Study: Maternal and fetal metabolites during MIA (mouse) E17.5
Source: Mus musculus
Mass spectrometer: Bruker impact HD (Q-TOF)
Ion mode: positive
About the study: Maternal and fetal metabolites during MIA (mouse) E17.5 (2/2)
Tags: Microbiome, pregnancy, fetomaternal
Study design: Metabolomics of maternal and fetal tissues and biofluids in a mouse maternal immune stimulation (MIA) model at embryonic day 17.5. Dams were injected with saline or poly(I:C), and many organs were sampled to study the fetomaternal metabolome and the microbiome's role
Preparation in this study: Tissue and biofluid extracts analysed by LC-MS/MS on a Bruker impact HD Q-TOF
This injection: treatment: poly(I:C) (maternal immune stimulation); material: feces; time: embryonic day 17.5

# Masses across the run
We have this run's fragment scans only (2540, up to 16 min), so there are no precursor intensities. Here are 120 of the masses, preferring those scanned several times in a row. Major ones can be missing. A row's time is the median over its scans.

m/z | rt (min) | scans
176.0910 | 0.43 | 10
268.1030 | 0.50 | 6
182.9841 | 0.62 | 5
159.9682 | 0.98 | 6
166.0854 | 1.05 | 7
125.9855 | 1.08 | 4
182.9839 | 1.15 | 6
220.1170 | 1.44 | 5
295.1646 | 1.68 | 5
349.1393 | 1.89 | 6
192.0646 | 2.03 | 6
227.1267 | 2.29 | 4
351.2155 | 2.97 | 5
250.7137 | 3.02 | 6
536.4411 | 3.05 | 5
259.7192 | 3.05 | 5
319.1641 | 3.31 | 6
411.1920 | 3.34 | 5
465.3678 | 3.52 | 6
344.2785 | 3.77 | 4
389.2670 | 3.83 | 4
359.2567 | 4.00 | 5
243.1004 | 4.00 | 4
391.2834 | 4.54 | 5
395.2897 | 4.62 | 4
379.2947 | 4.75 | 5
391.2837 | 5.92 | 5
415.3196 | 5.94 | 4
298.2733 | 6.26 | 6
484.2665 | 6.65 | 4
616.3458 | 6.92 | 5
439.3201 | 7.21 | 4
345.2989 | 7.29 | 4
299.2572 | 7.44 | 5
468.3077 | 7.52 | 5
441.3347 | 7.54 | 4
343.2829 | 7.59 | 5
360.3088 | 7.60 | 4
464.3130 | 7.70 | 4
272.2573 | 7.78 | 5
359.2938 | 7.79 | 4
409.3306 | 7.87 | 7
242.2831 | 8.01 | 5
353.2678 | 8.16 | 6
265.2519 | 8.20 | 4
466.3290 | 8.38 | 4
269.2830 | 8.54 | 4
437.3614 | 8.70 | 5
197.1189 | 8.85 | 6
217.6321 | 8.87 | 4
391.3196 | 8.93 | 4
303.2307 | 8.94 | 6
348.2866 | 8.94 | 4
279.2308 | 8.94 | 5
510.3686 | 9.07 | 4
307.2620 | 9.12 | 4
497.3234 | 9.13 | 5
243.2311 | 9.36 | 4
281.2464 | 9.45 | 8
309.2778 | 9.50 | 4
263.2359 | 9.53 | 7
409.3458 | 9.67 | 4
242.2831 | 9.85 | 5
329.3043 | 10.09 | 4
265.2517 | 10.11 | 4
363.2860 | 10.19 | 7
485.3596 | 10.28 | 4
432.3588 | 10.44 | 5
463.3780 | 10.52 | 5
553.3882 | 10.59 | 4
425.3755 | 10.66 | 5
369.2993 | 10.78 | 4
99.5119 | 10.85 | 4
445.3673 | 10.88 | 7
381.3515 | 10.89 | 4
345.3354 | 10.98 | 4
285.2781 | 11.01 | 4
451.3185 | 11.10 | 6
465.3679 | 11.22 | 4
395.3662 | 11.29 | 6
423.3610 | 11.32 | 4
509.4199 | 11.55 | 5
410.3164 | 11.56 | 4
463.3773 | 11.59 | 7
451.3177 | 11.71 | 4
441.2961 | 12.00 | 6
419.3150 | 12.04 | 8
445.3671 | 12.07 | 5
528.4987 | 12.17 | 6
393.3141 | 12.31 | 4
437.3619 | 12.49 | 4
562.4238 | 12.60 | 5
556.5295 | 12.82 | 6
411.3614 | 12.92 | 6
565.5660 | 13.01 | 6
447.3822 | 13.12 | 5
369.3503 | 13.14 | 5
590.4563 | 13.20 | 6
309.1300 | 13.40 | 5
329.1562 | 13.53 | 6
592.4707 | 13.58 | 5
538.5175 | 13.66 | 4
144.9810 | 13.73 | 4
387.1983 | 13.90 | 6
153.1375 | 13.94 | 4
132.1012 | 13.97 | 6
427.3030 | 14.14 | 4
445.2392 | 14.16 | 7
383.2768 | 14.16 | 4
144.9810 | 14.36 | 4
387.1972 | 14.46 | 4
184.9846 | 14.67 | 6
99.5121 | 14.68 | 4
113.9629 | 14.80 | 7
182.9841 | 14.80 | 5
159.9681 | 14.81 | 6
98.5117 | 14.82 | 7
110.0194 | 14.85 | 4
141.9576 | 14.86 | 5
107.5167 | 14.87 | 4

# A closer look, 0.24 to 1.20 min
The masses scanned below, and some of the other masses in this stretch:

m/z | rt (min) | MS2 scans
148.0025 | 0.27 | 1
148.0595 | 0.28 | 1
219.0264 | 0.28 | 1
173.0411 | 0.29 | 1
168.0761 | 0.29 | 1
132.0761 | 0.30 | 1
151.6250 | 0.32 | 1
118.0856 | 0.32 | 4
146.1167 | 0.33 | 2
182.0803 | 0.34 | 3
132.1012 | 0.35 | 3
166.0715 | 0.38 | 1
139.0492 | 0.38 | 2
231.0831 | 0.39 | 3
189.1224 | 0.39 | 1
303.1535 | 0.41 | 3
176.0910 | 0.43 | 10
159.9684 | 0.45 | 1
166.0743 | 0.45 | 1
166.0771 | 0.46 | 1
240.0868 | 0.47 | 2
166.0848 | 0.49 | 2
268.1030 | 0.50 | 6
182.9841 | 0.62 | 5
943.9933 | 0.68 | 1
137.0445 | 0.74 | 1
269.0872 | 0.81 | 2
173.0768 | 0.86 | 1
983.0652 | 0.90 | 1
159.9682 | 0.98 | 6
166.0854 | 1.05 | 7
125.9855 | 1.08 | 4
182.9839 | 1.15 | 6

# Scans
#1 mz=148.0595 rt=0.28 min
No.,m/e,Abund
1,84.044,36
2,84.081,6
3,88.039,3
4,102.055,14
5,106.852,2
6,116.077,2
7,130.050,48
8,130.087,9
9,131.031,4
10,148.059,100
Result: Neutral formula C5H9NO4 ([M+H]+); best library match glutamic acid, SMILES NC(CCC(=O)O)C(=O)O. (Organic acids and derivatives > Carboxylic acids and derivatives).
Peak assignments: 84.044 C4H6NO+ (loss of CH2O2 + H2O); 102.055 C4H8NO2+ (loss of CH2O2); 130.050 C5H8NO3+ (loss of H2O); 148.059 precursor

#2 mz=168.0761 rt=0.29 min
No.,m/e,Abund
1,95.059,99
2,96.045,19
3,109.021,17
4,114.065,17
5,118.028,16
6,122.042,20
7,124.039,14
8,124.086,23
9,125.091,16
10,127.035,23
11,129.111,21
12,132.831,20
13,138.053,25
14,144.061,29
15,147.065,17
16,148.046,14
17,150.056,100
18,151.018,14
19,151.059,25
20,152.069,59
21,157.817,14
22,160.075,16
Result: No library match. No formula scored well. Losses from the precursor: CO2 to 124.086. Low-mass fragments fit 124.039 C6H6NO2+.

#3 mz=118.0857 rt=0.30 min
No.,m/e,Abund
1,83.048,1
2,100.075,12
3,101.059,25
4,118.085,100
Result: Ion formula C5H12NO2+; adduct and structure open.
Peak assignments: 83.048 C5H7O+ (loss of H2O + NH3); 100.075 C5H10NO+ (loss of H2O); 101.059 C5H9O2+ (loss of NH3); 118.085 precursor

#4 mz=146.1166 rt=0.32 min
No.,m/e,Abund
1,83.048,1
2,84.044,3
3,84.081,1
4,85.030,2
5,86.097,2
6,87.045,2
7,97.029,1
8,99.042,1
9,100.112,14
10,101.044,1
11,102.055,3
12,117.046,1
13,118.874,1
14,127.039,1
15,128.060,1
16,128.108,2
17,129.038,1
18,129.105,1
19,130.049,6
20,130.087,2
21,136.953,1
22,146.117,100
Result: Ion formula C7H16NO2+; adduct and structure open. This scan alone may not settle the call.
Peak assignments: 83.048 C5H7O+; 84.044 C4H6NO+; 84.081 C5H10N+ (loss of C2H6O2); 86.097 C5H12N+ (loss of C2H4O2); 100.112 C6H14N+ (loss of CH2O2); 102.055 C4H8NO2+ (loss of C3H8); 146.117 precursor

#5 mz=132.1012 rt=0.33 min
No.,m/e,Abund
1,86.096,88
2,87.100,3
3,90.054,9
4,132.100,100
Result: C6H14NO2+; most likely C6H13NO2 as [M+H]+. No structure assigned. Likely class: Carboxylic acids and derivatives.
Candidates for C6H13NO2 [M+H]+, with the chance of each: Leucine, CC(C)CC(N)C(=O)O (25%); 2-(propylamino)propanoic acid, CCCNC(C)C(=O)O (4%); 2-(propan-2-ylamino)propanoic acid, CC(C)NC(C)C(=O)O (4%); other (67%)
Peak assignments: 86.096 C5H12N+ (loss of CH2O2); 90.054 C3H8NO2+ (loss of C3H6); 132.100 precursor

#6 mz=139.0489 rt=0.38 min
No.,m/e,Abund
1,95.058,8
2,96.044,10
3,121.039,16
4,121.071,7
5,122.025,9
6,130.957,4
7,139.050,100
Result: Best ion formula, uncertain: C6H7N2O2+.

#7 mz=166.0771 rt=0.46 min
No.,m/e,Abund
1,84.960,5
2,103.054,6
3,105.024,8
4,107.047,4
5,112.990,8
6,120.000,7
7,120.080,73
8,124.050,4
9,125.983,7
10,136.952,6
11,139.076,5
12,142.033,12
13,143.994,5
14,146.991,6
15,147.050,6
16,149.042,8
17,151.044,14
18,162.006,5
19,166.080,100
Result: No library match. No formula scored well. Low-mass fragments fit 103.054 C8H7+.

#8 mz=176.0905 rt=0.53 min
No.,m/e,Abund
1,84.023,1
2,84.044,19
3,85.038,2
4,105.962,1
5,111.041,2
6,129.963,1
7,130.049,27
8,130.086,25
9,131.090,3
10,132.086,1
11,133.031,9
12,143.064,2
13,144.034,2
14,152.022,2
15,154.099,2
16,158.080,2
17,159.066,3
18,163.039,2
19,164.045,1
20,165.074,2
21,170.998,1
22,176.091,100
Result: C7H14NO4+; most likely C7H13NO4 as [M+H]+. No structure assigned. Likely class: Carboxylic acids and derivatives.
Candidates for C7H13NO4 [M+H]+, with the chance of each: Poly(gamma-ethyl L-glutamate), CCOC(=O)CCC(N)C(=O)O (38%); dimethyl 2-aminopentanedioate, COC(=O)CCC(N)C(=O)OC (4%); other (58%)
Peak assignments: 84.044 C4H6NO+ (loss of C3H8O3); 130.049 C5H8NO3+ (loss of C2H6O); 130.086 C6H12NO2+ (loss of CH2O2); 158.080 C7H12NO3+ (loss of H2O); 176.091 precursor

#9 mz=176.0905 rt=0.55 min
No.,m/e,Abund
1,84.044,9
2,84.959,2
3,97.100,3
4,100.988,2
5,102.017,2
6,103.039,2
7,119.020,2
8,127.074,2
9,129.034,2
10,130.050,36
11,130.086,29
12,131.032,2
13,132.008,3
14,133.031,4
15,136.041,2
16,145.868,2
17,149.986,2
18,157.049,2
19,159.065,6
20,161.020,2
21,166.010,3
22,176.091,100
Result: C7H14NO4+; most likely C7H13NO4 as [M+H]+. No structure assigned. Likely class: Carboxylic acids and derivatives.
Candidates for C7H13NO4 [M+H]+, with the chance of each: Poly(gamma-ethyl L-glutamate), CCOC(=O)CCC(N)C(=O)O (48%); other (52%)
Peak assignments: 84.044 C4H6NO+ (loss of C3H8O3); 103.039 C4H7O3+ (loss of C3H7NO); 130.050 C5H8NO3+ (loss of C2H6O); 130.086 C6H12NO2+ (loss of CH2O2); 131.032 C5H7O4+ (loss of C2H7N); 159.065 C7H11O4+ (loss of NH3); 176.091 precursor

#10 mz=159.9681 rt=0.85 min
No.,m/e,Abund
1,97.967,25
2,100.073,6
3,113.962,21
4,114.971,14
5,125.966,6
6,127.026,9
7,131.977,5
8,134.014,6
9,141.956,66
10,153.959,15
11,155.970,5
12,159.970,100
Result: Reads as inorganic or metal-containing ion.

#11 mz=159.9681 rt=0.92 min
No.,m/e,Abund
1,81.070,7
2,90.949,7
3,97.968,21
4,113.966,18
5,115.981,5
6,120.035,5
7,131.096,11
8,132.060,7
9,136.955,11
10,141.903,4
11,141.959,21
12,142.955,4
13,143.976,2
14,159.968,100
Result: Reads as inorganic or metal-containing ion. This scan alone may not settle the call.

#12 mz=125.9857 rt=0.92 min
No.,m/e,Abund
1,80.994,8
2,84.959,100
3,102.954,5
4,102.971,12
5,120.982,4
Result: Reads as magnesium adduct ion (MgC3H4NOS+).

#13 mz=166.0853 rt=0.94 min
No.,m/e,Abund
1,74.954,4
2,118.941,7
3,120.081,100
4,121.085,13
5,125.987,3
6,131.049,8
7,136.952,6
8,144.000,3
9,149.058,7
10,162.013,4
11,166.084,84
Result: [M+H]+ of C9H11NO2: Phenylalanine, NC(Cc1ccccc1)C(=O)O. Likely class: Carboxylic acids and derivatives. This scan alone may not settle the call.
Candidates for C9H11NO2 [M+H]+, with the chance of each: Phenylalanine, NC(Cc1ccccc1)C(=O)O (91%); other (9%)
Peak assignments: 120.081 C8H10N+ phenylalanine immonium; 131.049 C9H7O+ (loss of H2O + NH3); 149.058 C9H9O2+ (loss of NH3); 166.084 precursor

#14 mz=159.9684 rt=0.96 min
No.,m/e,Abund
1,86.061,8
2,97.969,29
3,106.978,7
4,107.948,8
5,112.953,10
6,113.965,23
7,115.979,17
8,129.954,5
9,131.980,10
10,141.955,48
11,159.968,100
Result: Reads as inorganic or metal-containing ion.

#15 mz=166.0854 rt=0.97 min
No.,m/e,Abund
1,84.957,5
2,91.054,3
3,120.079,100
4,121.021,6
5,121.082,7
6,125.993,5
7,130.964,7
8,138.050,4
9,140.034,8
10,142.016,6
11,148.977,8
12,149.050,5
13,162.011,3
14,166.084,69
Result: [M+H]+ of C9H11NO2: Phenylalanine, NC(Cc1ccccc1)C(=O)O. Likely class: Carboxylic acids and derivatives. This scan alone may not settle the call.
Candidates for C9H11NO2 [M+H]+, with the chance of each: Phenylalanine, NC(Cc1ccccc1)C(=O)O (90%); other (10%)
Peak assignments: 120.079 C8H10N+ phenylalanine immonium; 166.084 precursor

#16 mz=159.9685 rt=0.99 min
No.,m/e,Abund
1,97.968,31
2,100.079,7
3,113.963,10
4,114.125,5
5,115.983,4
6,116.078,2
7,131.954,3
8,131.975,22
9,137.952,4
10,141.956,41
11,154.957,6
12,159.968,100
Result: Reads as inorganic or metal-containing ion.

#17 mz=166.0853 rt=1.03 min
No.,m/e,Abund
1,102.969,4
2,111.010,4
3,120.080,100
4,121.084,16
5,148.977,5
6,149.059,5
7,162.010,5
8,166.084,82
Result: Likely Phenylalanine, NC(Cc1ccccc1)C(=O)O (C9H11NO2, [M+H]+). This scan alone may not settle the call.
Candidates for C9H11NO2 [M+H]+, with the chance of each: Phenylalanine, NC(Cc1ccccc1)C(=O)O (77%); other (23%)
Peak assignments: 120.080 C8H10N+ phenylalanine immonium; 149.059 C9H9O2+ (loss of NH3); 166.084 precursor

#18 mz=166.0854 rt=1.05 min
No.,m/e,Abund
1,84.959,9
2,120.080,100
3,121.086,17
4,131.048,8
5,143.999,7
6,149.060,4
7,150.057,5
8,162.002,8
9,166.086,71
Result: C9H12NO2+; most likely C9H11NO2 as [M+H]+. No structure assigned. This scan alone may not settle the call.
Candidates for C9H11NO2 [M+H]+, with the chance of each: Phenylalanine, NC(Cc1ccccc1)C(=O)O (31%); other (69%)
Peak assignments: 120.080 C8H10N+ (loss of CH2O2); 131.048 C9H7O+ (loss of H2O + NH3); 166.086 precursor

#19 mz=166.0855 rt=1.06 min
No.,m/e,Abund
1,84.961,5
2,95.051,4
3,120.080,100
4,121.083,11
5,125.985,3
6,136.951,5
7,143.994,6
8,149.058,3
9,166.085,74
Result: Best ion formula, uncertain: C9H12NO2+. This scan alone may not settle the call.
Candidates, with the chance of each: Cinnamic acid, O=C(O)C=Cc1ccccc1 as [M+NH4]+ (24%); Phenylalanine, NC(Cc1ccccc1)C(=O)O as [M+H]+ (6%); other (70%)
Peak assignments: 120.080 C8H10N+ (loss of CH2O2); 166.085 precursor

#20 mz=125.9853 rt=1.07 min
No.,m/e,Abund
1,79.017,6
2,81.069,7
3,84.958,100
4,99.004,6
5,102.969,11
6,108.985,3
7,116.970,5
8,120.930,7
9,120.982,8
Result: Reads as calcium adduct ion (CaC3H4NO2+).

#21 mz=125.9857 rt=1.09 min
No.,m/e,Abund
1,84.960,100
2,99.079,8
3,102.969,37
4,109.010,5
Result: Reads as calcium adduct ion (CaC3H4NO2+). This scan alone may not settle the call.

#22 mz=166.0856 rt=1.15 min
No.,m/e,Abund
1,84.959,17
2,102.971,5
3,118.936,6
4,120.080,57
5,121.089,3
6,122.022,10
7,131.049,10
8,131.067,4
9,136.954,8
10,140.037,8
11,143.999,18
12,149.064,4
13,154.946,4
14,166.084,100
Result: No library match. No formula scored well. Losses from the precursor: H2O + NH3 to 131.049, CH2O2 to 120.080. Low-mass fragments fit 120.080 C8H10N+.

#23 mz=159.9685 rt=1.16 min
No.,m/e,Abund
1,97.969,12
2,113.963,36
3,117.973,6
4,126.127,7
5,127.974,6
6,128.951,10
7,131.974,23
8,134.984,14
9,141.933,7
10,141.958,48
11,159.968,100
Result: Reads as inorganic or metal-containing ion.

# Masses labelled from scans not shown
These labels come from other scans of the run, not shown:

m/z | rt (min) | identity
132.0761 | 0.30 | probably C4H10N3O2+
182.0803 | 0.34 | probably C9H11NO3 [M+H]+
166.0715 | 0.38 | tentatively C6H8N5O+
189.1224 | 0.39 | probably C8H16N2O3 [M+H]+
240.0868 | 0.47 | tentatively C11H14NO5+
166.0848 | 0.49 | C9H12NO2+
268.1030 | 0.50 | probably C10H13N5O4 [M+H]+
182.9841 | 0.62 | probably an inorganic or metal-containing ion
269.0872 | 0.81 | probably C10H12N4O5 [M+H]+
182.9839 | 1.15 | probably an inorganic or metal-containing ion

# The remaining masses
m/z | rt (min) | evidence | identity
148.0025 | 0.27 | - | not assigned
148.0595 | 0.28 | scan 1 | putatively glutamic acid, C5H9NO4 [M+H]+
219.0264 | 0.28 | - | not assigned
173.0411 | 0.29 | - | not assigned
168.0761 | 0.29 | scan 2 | not assigned
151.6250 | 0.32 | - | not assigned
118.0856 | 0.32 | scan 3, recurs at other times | C5H12NO2+ (perhaps background, or a peak's tail)
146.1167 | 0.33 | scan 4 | probably C7H16NO2+
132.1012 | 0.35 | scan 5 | probably C6H13NO2 [M+H]+
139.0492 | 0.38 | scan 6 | tentatively C6H7N2O2+
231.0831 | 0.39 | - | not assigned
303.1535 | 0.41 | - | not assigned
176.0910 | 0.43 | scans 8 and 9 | probably C7H13NO4 [M+H]+
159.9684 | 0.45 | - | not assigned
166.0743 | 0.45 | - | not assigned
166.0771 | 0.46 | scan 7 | not assigned
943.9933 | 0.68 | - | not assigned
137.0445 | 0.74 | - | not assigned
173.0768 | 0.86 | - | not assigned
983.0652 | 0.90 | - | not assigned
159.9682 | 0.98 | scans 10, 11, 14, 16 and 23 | probably an inorganic or metal-containing ion
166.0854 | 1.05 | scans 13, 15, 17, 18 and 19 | likely Phenylalanine, C9H11NO2 [M+H]+
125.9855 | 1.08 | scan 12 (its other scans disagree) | probably a magnesium adduct ion